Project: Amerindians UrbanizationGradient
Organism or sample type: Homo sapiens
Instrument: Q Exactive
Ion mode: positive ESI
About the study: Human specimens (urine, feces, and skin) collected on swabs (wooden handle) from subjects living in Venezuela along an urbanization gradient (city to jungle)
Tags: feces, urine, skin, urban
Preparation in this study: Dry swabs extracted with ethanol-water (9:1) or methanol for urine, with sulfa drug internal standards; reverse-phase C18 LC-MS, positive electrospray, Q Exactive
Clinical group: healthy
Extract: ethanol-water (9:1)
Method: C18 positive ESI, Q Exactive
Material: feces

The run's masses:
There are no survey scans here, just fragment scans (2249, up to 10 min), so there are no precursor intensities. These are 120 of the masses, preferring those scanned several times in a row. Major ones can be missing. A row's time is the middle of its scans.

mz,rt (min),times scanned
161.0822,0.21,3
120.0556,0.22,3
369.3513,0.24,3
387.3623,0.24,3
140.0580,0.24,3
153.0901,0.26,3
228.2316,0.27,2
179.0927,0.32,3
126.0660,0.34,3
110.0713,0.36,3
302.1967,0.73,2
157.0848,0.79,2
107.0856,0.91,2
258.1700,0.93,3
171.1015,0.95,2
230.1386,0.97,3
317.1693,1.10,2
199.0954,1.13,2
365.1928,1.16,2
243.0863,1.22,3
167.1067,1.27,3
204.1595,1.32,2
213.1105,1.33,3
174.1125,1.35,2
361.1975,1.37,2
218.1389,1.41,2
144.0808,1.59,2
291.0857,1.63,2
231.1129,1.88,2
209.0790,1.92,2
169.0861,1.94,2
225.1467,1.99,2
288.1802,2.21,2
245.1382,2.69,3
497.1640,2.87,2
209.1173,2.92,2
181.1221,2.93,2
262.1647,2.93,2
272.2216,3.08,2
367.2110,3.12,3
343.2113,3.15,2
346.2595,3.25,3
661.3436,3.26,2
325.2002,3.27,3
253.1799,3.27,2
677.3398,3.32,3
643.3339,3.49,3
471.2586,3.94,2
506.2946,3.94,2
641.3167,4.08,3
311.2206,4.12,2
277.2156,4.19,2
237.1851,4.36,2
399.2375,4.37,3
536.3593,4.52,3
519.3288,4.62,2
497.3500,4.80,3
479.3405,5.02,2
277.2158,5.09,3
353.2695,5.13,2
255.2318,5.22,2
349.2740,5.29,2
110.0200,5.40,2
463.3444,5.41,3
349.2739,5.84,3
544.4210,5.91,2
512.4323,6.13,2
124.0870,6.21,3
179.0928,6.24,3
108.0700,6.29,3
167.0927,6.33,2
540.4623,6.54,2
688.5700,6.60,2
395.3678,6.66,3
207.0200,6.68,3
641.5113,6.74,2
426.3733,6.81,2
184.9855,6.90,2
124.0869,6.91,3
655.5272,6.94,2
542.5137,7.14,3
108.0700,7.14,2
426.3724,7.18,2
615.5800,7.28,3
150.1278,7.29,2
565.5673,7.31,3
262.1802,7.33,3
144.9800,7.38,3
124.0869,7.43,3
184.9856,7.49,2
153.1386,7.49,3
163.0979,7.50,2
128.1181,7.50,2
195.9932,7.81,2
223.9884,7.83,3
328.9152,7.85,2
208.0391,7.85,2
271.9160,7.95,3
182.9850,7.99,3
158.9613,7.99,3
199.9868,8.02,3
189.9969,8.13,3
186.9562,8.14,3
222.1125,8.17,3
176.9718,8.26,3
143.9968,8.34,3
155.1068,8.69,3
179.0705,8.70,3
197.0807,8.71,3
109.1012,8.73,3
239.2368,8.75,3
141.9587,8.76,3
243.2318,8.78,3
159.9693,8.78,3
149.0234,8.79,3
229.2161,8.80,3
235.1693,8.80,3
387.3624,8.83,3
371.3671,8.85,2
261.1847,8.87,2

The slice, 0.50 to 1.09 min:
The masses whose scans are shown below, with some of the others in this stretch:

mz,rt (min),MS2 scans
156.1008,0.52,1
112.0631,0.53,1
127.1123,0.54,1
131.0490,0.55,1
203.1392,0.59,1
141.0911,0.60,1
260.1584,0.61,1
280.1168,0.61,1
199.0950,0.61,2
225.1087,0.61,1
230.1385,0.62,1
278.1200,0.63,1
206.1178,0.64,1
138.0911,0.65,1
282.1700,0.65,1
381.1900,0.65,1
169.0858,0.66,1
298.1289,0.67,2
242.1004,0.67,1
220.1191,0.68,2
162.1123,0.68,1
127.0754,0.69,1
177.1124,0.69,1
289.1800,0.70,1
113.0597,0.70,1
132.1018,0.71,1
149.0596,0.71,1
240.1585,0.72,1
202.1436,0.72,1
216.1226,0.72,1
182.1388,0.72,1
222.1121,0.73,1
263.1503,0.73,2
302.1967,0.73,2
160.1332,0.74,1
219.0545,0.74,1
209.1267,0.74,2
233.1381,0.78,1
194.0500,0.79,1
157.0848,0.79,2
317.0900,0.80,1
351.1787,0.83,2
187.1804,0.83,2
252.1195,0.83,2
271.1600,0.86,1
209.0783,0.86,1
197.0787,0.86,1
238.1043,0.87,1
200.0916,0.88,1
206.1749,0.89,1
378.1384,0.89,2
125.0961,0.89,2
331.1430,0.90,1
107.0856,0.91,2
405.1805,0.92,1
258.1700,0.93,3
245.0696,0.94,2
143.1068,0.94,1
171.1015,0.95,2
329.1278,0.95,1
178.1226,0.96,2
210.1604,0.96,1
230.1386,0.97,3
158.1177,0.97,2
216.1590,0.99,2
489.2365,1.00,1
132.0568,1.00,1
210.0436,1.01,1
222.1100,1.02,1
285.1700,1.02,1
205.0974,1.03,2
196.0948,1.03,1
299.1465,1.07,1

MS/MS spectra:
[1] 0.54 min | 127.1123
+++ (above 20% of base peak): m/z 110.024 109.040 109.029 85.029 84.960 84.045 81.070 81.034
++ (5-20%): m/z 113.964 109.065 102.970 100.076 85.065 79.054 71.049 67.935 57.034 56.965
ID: Ion C8H15O+, likely [M+H]+ of C8H14O; structure open.

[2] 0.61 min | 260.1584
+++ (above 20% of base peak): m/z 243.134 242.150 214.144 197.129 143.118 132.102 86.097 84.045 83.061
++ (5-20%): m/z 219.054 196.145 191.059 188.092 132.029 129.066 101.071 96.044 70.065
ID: Fragments with one fitting formula: 86.097 C5H12N+. Often a marker: 86.097 (leucine or isoleucine immonium); isomers are possible.

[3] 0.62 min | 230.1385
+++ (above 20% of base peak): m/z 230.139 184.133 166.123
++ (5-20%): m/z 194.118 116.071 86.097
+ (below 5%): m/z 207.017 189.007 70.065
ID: Ion C11H20NO4+, likely [M+H]+ of C11H19NO4; structure open. Class: Carboxylic acids and derivatives.
Structure candidates for C11H19NO4 [M+H]+, most likely first: 1-(5-carboxypentyl)pyrrolidine-2-carboxylic acid, O=C(O)CCCCCN1CCCC1C(=O)O 0.48; CC(C)CC(C(=O)O)N1CCCC1C(=O)O 0.04; not listed 0.48
Peak formulas, by exact mass: 230.139 C11H20NO4+ (precursor); 194.118 C11H16NO2+ (2 H2O lost); 184.133 C10H18NO2+ (CH2O2 lost); 166.123 C10H16NO+ (CH2O2 + H2O lost); 116.071 C5H10NO2+; 86.097 C5H12N+; 70.065 C4H8N+

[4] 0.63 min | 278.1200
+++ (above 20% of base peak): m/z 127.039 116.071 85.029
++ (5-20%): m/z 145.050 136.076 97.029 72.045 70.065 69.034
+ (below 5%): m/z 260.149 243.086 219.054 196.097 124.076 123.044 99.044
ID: Fragments with one fitting formula: 136.076 C8H10NO+, 116.071 C5H10NO2+, 97.029 C5H5O2+, 85.029 C4H5O2+, 72.045 C3H6NO+, 70.065 C4H8N+, 69.034 C4H5O+. Often a marker: 70.065 (proline immonium); isomers are possible.

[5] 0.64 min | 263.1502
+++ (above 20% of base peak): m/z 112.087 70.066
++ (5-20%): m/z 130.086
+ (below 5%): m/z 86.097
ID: Candidate ion formulas, none certain: C13H19N4O2+ 0.73. If C13H19N4O2+: assigned product ions: 130.086 C6H12NO2+, 112.087 C5H10N3+, 70.066 C4H8N+.

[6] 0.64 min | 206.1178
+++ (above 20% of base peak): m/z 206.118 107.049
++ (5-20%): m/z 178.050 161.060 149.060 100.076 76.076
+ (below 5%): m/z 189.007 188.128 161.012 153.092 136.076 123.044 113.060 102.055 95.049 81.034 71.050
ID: [M+H]+ of C12H15NO2; best candidate, uncertain: N-cyclopropyl-3-(4-hydroxyphenyl)propanamide, O=C(CCc1ccc(O)cc1)NC1CC1.
Structure candidates, most likely first: N-cyclopropyl-3-(4-hydroxyphenyl)propanamide, O=C(CCc1ccc(O)cc1)NC1CC1 as [M+H]+ 0.65; 3-(2-hydroxyphenyl)-N-(3-hydroxypropyl)propanamide, O=C(CCc1ccccc1O)NCCCO as [M+H-H2O]+ 0.05; O=C(CCc1ccc(O)cc1)NCCCO as [M+H-H2O]+ (in silico) 0.03; not listed 0.27
Peak formulas, by exact mass: 206.118 C12H16NO2+ (precursor); 161.060 C10H9O2+ (C2H7N lost); 153.092 C9H13O2+ (C3H3N lost); 149.060 C9H9O2+ (C3H7N lost); 136.076 C8H10NO+ (C4H6O lost); 123.044 C7H7O2+ (C5H9N lost); 113.060 C6H9O2+ (C6H7N lost); 107.049 C7H7O+ (C5H9NO lost); 102.055 C4H8NO2+; 100.076 C5H10NO+; 95.049 C6H7O+; 81.034 C5H5O+; 76.076 C3H10NO+; 71.050 C4H7O+

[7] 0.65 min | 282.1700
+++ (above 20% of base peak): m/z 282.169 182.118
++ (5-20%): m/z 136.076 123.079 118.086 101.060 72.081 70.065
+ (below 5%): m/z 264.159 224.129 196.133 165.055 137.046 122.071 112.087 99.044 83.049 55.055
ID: Ion C15H24NO4+, likely [M+H]+ of C15H23NO4; structure open. A better scan would help confirm this.
Peak formulas, by exact mass: 282.169 C15H24NO4+ (precursor); 264.159 C15H22NO3+ (H2O lost); 224.129 C12H18NO3+ (C3H6O lost); 196.133 C11H18NO2+ (C4H6O2 lost); 182.118 C10H16NO2+; 165.055 C9H9O3+; 136.076 C8H10NO+; 118.086 C5H12NO2+; 101.060 C5H9O2+; 99.044 C5H7O2+; 83.049 C5H7O+; 72.081 C4H10N+; 70.065 C4H8N+; 55.055 C4H7+

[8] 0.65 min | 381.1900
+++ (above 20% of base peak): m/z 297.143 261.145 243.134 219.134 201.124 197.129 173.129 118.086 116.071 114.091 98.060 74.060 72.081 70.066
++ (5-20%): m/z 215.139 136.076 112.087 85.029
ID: Fragments with one fitting formula: 136.076 C8H10NO+, 118.086 C5H12NO2+, 116.071 C5H10NO2+, 85.029 C4H5O2+, 74.060 C3H8NO+, 72.081 C4H10N+, 70.066 C4H8N+. Often a marker: 136.076 (tyrosine immonium), 70.066 (proline immonium); isomers are possible.

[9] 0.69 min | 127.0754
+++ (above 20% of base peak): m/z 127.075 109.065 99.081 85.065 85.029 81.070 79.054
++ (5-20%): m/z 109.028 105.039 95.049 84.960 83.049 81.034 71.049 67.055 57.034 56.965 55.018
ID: The ion is C7H11O2+.
Peak formulas, by exact mass: 127.075 C7H11O2+ (precursor); 109.065 C7H9O+ (H2O lost); 99.081 C6H11O+ (CO lost); 95.049 C6H7O+ (CH4O lost); 85.065 C5H9O+ (C2H2O lost); 85.029 C4H5O2+ (C3H6 lost); 83.049 C5H7O+ (C2H4O lost); 81.070 C6H9+ (CH2O2 lost); 81.034 C5H5O+ (C2H6O lost); 79.054 C6H7+ (CH4O2 lost); 71.049 C4H7O+ (C3H4O lost); 67.055 C5H7+ (C2H4O2 lost); 57.034 C3H5O+ (C4H6O lost); 55.018 C3H3O+ (C4H8O lost)

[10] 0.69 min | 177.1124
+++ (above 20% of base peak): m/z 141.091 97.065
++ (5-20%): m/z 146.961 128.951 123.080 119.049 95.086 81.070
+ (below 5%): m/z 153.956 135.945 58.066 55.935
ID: Ion C8H17O4+, likely [M+H]+ of C8H16O4; structure open.
Structure candidates for C8H16O4 [M+H]+, most likely first: CC(O)C1(O)CCC(O)OC1C (in silico) 0.18; 2,3-Dihydropyrenophorolic acid, CC(O)CCC(O)CCC(=O)O 0.04; not listed 0.78
Peak formulas, by exact mass: 141.091 C8H13O2+ (2 H2O lost); 123.080 C8H11O+ (3 H2O lost); 97.065 C6H9O+; 95.086 C7H11+; 81.070 C6H9+

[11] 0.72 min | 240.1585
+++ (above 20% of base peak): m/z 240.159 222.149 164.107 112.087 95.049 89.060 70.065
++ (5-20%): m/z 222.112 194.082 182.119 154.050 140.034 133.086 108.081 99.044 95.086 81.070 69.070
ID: Best ion formula, uncertain: C13H22NO3+.
Peak formulas, by exact mass: 240.159 C13H22NO3+ (precursor); 222.149 C13H20NO2+ (H2O lost); 182.119 C10H16NO2+ (C3H6O lost); 164.107 C10H14NO+ (C3H8O2 lost); 154.050 C7H8NO3+ (C6H14 lost); 140.034 C6H6NO3+; 108.081 C7H10N+; 99.044 C5H7O2+; 95.086 C7H11+; 95.049 C6H7O+; 81.070 C6H9+; 70.065 C4H8N+; 69.070 C5H9+

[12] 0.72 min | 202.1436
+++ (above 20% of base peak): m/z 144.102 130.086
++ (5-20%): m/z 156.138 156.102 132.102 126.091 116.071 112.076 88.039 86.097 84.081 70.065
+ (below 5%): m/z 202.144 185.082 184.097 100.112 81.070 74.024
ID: Ion C10H20NO3+, likely [M+H]+ of C10H19NO3; structure open.
Peak formulas, by exact mass: 202.144 C10H20NO3+ (precursor); 156.138 C9H18NO+ (CH2O2 lost); 156.102 C8H14NO2+ (C2H6O lost); 144.102 C7H14NO2+ (C3H6O lost); 132.102 C6H14NO2+ (C4H6O lost); 130.086 C6H12NO2+ (C4H8O lost); 126.091 C7H12NO+ (C3H8O2 lost); 116.071 C5H10NO2+ (C5H10O lost); 112.076 C6H10NO+ (C4H10O2 lost); 100.112 C6H14N+; 88.039 C3H6NO2+; 86.097 C5H12N+; 84.081 C5H10N+; 70.065 C4H8N+

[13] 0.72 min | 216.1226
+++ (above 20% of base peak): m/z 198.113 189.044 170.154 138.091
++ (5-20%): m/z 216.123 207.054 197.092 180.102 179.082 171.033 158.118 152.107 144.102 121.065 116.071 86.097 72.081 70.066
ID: The ion is C10H18NO4+.
Peak formulas, by exact mass: 216.123 C10H18NO4+ (precursor); 198.113 C10H16NO3+ (H2O lost); 180.102 C10H14NO2+ (2 H2O lost); 158.118 C8H16NO2+ (C2H2O2 lost); 152.107 C9H14NO+ (CH2O2 + H2O lost); 144.102 C7H14NO2+ (C3H4O2 lost); 138.091 C8H12NO+ (C2H6O3 lost); 121.065 C8H9O+; 116.071 C5H10NO2+; 86.097 C5H12N+; 72.081 C4H10N+; 70.066 C4H8N+

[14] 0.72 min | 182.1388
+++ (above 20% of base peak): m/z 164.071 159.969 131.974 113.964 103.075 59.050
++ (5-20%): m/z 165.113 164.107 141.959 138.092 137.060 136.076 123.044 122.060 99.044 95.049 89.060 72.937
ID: The ion is C7H20NO4+. Some main peaks are unassigned, so the spectrum may be mixed.

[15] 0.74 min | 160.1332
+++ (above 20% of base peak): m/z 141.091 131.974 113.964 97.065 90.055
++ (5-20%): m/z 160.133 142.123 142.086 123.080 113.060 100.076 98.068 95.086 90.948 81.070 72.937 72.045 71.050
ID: The ion is C8H18NO2+.
Peak formulas, by exact mass: 160.133 C8H18NO2+ (precursor); 142.123 C8H16NO+ (H2O lost); 100.076 C5H10NO+ (C3H8O lost); 97.065 C6H9O+; 95.086 C7H11+; 90.055 C3H8NO2+ (C5H10 lost); 81.070 C6H9+; 72.045 C3H6NO+ (C5H12O lost); 71.050 C4H7O+ (C4H11NO lost)

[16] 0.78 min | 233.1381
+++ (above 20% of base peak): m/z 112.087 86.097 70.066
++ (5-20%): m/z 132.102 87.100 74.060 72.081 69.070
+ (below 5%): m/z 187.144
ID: Fragments with one fitting formula: 112.087 C5H10N3+, 86.097 C5H12N+, 74.060 C3H8NO+, 72.081 C4H10N+, 70.066 C4H8N+, 69.070 C5H9+. Often a marker: 86.097 (leucine or isoleucine immonium), 70.066 (proline immonium); isomers are possible.

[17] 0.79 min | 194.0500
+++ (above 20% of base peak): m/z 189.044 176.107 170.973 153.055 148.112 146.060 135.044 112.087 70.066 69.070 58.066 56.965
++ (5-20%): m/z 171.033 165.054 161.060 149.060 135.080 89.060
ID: Fragments with one fitting formula: 89.060 C4H9O2+, 70.066 C4H8N+, 69.070 C5H9+, 58.066 C3H8N+. Often a marker: 89.060 (polyethylene glycol unit), 70.066 (proline immonium); isomers are possible.

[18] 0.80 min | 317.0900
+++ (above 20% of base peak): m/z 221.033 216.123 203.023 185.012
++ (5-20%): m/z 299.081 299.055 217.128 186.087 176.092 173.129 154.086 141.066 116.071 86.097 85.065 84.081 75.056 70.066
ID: Best ion formula, uncertain: C17H14N2NaO3+. This ion alone may not settle the call.
Peak formulas, by exact mass: 221.033 C11H6N2NaO2+ (C6H8O lost); 141.066 C6H9N2O2+; 85.065 C5H9O+; 75.056 C2H7N2O+; 70.066 C4H8N+

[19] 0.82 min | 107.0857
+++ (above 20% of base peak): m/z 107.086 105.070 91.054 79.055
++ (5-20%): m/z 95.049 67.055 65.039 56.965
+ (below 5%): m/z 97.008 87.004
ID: The ion is C8H11+. Possibly formed in the source.
Peak formulas, by exact mass: 107.086 C8H11+ (precursor); 91.054 C7H7+ (CH4 lost); 79.055 C6H7+ (C2H4 lost); 67.055 C5H7+ (C3H4 lost); 65.039 C5H5+ (C3H6 lost)

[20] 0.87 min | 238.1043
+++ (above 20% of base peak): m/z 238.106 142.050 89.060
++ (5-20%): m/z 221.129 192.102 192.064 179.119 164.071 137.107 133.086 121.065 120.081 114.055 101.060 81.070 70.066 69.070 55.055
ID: Best ion formula, uncertain: C10H17NNaO4+. This ion alone may not settle the call.
Peak formulas, by exact mass: 238.106 C10H17NNaO4+ (precursor); 164.071 C9H10NO2+; 142.050 C6H8NO3+ (C4H9NaO lost); 121.065 C8H9O+; 120.081 C8H10N+; 114.055 C5H8NO2+; 101.060 C5H9O2+; 89.060 C4H9O2+; 81.070 C6H9+; 70.066 C4H8N+; 69.070 C5H9+; 55.055 C4H7+

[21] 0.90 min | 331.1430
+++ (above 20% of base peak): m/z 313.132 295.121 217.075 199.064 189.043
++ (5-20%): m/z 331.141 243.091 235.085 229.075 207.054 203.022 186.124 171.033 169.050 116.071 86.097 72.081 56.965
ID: Reads as metal adduct ion.

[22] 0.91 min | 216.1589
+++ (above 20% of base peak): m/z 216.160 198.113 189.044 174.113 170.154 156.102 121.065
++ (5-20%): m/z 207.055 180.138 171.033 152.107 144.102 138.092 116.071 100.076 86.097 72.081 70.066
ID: Ion C11H22NO3+, likely [M+H]+ of C11H21NO3; structure open. Class: Carboxylic acids and derivatives.
Peak formulas, by exact mass: 216.160 C11H22NO3+ (precursor); 180.138 C11H18NO+ (2 H2O lost); 174.113 C8H16NO3+ (C3H6 lost); 170.154 C10H20NO+ (CH2O2 lost); 156.102 C8H14NO2+ (C3H8O lost); 152.107 C9H14NO+; 144.102 C7H14NO2+ (C4H8O lost); 138.092 C8H12NO+; 121.065 C8H9O+; 116.071 C5H10NO2+; 100.076 C5H10NO+; 86.097 C5H12N+; 72.081 C4H10N+; 70.066 C4H8N+

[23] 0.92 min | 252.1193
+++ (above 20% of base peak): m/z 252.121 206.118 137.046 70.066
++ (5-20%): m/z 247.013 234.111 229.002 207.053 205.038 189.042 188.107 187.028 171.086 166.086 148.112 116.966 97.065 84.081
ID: Fragments with one fitting formula: 97.065 C6H9O+, 84.081 C5H10N+, 70.066 C4H8N+. Often a marker: 84.081 (lysine or pipecolate immonium), 70.066 (proline immonium); isomers are possible.

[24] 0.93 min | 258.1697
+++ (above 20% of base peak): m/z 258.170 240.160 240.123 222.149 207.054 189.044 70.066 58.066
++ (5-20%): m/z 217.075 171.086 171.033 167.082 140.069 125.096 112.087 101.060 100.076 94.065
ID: The ion is C13H24NO4+. Possibly formed in the source.
Peak formulas, by exact mass: 258.170 C13H24NO4+ (precursor); 240.160 C13H22NO3+ (H2O lost); 222.149 C13H20NO2+ (2 H2O lost); 125.096 C8H13O+; 101.060 C5H9O2+; 100.076 C5H10NO+; 94.065 C6H8N+; 70.066 C4H8N+; 58.066 C3H8N+

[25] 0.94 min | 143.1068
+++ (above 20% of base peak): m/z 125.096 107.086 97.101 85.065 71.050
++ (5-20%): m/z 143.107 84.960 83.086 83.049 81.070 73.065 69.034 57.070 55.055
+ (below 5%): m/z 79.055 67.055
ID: Ion C8H15O2+, likely [M+H]+ of C8H14O2; structure open.
Peak formulas, by exact mass: 143.107 C8H15O2+ (precursor); 125.096 C8H13O+ (H2O lost); 107.086 C8H11+ (2 H2O lost); 97.101 C7H13+ (CH2O2 lost); 85.065 C5H9O+ (C3H6O lost); 83.086 C6H11+ (C2H4O2 lost); 83.049 C5H7O+ (C3H8O lost); 81.070 C6H9+ (C2H6O2 lost); 73.065 C4H9O+ (C4H6O lost); 71.050 C4H7O+ (C4H8O lost); 69.034 C4H5O+ (C4H10O lost); 67.055 C5H7+ (C3H8O2 lost); 57.070 C4H9+ (C4H6O2 lost); 55.055 C4H7+ (C4H8O2 lost)

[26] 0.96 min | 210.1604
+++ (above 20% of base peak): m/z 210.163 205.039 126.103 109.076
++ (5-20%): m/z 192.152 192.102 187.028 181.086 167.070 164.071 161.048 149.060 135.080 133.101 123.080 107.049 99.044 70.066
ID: Candidate ion formulas, none certain: C11H20N3O+ 0.56. Top candidate: [M+H]+ of C11H19N3O. If C11H20N3O+: fragments: 135.080 C9H11O+, 126.103 C6H12N3+, 123.080 C8H11O+, 109.076 C6H9N2+, 107.049 C7H7O+, 70.066 C4H8N+.

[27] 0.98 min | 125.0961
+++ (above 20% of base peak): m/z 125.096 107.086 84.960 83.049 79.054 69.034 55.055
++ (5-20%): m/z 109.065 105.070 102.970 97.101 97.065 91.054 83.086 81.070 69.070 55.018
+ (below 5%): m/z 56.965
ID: Best ion formula, uncertain: C8H13O+.
Peak formulas, by exact mass: 125.096 C8H13O+ (precursor); 109.065 C7H9O+ (CH4 lost); 107.086 C8H11+ (H2O lost); 97.101 C7H13+ (CO lost); 97.065 C6H9O+ (C2H4 lost); 91.054 C7H7+; 83.086 C6H11+ (C2H2O lost); 83.049 C5H7O+ (C3H6 lost); 81.070 C6H9+ (C2H4O lost); 79.054 C6H7+ (C2H6O lost); 69.070 C5H9+ (C3H4O lost); 69.034 C4H5O+ (C4H8 lost); 55.055 C4H7+ (C4H6O lost); 55.018 C3H3O+ (C5H10 lost)

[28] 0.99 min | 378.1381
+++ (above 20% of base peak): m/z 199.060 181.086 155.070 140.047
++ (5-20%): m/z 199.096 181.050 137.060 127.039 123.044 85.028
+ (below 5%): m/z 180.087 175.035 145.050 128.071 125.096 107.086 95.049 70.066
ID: [M+NH4]+ of C15H20O10: Glucosyringic acid, COc1cc(C(=O)O)cc(OC)c1OC1OC(CO)C(O)C(O)C1O, or an isomer much like it. Class: Tannins.
Structure candidates for C15H20O10 [M+NH4]+, most likely first: Glucosyringic acid, COc1cc(C(=O)O)cc(OC)c1OC1OC(CO)C(O)C(O)C1O 0.35; Benzoic acid + 1O, 2MeO, O-Hex, COc1cc(C(=O)OC2OC(CO)C(O)C(O)C2O)cc(OC)c1O 0.18; not listed 0.47
Peak formulas, by exact mass: 199.096 C10H15O4+; 199.060 C9H11O5+; 181.086 C10H13O3+; 181.050 C9H9O4+; 155.070 C8H11O3+; 145.050 C6H9O4+; 140.047 C7H8O3+•; 137.060 C8H9O2+; 127.039 C6H7O3+; 125.096 C8H13O+; 123.044 C7H7O2+; 95.049 C6H7O+; 85.028 C4H5O2+

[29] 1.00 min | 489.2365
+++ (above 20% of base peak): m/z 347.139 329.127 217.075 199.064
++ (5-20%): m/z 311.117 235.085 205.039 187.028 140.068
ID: Candidate ion formulas, none certain: C22H38N2O8P+ 0.09.

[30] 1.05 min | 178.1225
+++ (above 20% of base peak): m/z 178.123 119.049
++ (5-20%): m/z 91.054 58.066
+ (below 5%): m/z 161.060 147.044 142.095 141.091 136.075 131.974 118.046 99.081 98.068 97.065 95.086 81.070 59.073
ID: The ion is C11H16NO+.
Structure candidates for C11H16NO [M]+, most likely first: (3-formylphenyl)methyl-trimethylazanium, C[N+](C)(C)Cc1cccc(C=O)c1 0.29; (2-formylphenyl)methyl-trimethylazanium, C[N+](C)(C)Cc1ccccc1C=O 0.27; trimethyl(phenacyl)azanium, C[N+](C)(C)CC(=O)c1ccccc1 0.16; (4-formylphenyl)methyl-trimethylazanium, C[N+](C)(C)Cc1ccc(C=O)cc1 0.04; not listed 0.24
Peak formulas, by exact mass: 178.123 C11H16NO+ (precursor); 119.049 C8H7O+ (C3H9N lost); 99.081 C6H11O+ (C5H5N lost); 97.065 C6H9O+ (C5H7N lost); 95.086 C7H11+ (C4H5NO lost); 91.054 C7H7+ (C4H9NO lost); 81.070 C6H9+ (C5H7NO lost); 58.066 C3H8N+

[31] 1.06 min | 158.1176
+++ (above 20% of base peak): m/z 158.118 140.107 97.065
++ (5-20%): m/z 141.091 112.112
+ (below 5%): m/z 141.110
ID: Ion C8H16NO2+, likely [M+H]+ of C8H15NO2; structure open.
Peak formulas, by exact mass: 158.118 C8H16NO2+ (precursor); 141.091 C8H13O2+ (NH3 lost); 140.107 C8H14NO+ (H2O lost); 112.112 C7H14N+ (CH2O2 lost); 97.065 C6H9O+ (C2H7NO lost)

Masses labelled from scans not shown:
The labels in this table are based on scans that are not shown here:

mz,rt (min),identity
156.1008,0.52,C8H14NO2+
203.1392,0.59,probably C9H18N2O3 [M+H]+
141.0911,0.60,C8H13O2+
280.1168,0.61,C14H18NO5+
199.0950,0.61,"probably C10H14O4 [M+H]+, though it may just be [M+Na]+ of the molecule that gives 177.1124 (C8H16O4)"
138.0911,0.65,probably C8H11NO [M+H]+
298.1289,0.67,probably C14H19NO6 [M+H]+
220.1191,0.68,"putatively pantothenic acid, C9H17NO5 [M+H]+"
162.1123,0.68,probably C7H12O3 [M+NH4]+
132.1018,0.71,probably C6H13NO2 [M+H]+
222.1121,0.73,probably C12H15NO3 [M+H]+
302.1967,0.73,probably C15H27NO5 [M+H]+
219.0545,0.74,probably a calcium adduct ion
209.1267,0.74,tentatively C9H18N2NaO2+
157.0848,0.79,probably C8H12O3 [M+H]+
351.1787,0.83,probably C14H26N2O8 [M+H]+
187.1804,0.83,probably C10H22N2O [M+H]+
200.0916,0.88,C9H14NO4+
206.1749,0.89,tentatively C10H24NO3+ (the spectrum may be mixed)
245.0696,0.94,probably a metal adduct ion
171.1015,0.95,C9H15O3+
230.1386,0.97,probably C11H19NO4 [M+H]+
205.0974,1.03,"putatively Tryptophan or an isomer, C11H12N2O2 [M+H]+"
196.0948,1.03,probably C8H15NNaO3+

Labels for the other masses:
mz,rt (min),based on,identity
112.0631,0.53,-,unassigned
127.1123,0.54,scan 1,probably C8H14O [M+H]+
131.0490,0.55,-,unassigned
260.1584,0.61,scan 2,unassigned
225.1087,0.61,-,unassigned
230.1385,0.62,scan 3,probably C11H19NO4 [M+H]+
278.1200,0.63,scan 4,unassigned
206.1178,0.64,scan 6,"tentatively N-cyclopropyl-3-(4-hydroxyphenyl)propanamide, C12H15NO2 [M+H]+"
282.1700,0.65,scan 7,probably C15H23NO4 [M+H]+
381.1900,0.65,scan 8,unassigned
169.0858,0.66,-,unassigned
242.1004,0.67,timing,probably [M+Na]+ of the molecule that gives 220.1191 (putatively pantothenic acid)
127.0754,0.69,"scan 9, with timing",probably [M+H-H2O]+ of the molecule that gives 162.1123 (C7H12O3)
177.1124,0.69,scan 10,probably C8H16O4 [M+H]+
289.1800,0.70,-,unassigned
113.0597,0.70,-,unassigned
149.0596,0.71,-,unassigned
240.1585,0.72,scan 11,tentatively C13H22NO3+
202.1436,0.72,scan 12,probably C10H19NO3 [M+H]+
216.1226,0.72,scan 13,C10H18NO4+
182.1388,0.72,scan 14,probably C7H20NO4+ (the spectrum may be mixed)
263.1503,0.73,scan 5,unassigned
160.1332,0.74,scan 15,C8H18NO2+
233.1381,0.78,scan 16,unassigned
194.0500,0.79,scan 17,unassigned
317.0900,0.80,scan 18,tentatively C17H14N2NaO3+
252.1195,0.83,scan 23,unassigned
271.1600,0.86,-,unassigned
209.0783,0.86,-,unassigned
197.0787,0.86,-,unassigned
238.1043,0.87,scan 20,tentatively C10H17NNaO4+
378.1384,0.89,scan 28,"Glucosyringic acid or an isomer, C15H20O10 [M+NH4]+"
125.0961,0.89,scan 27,tentatively C8H13O+
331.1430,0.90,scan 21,probably a metal adduct ion
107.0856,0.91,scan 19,C8H11+
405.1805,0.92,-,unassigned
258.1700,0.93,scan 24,C13H24NO4+
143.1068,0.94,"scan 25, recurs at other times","probably C8H14O2 [M+H]+ (perhaps background, or a peak's tail)"
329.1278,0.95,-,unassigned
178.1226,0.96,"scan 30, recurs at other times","C11H16NO+ (perhaps background, or a peak's tail)"
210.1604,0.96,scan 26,unassigned
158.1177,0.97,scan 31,probably C8H15NO2 [M+H]+
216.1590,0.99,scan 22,probably C11H21NO3 [M+H]+
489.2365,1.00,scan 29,unassigned
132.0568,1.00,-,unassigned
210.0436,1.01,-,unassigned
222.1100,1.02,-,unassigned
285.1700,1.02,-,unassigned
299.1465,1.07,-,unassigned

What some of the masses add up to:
- At 0.68 min, 2 masses probably come from one molecule, putatively pantothenic acid (C9H17NO5): 220.1191 [M+H]+ and 242.1004 [M+Na]+.
- At 0.68 min, 2 masses probably come from one molecule, C7H12O3: 162.1123 [M+NH4]+ and 127.0754 [M+H-H2O]+.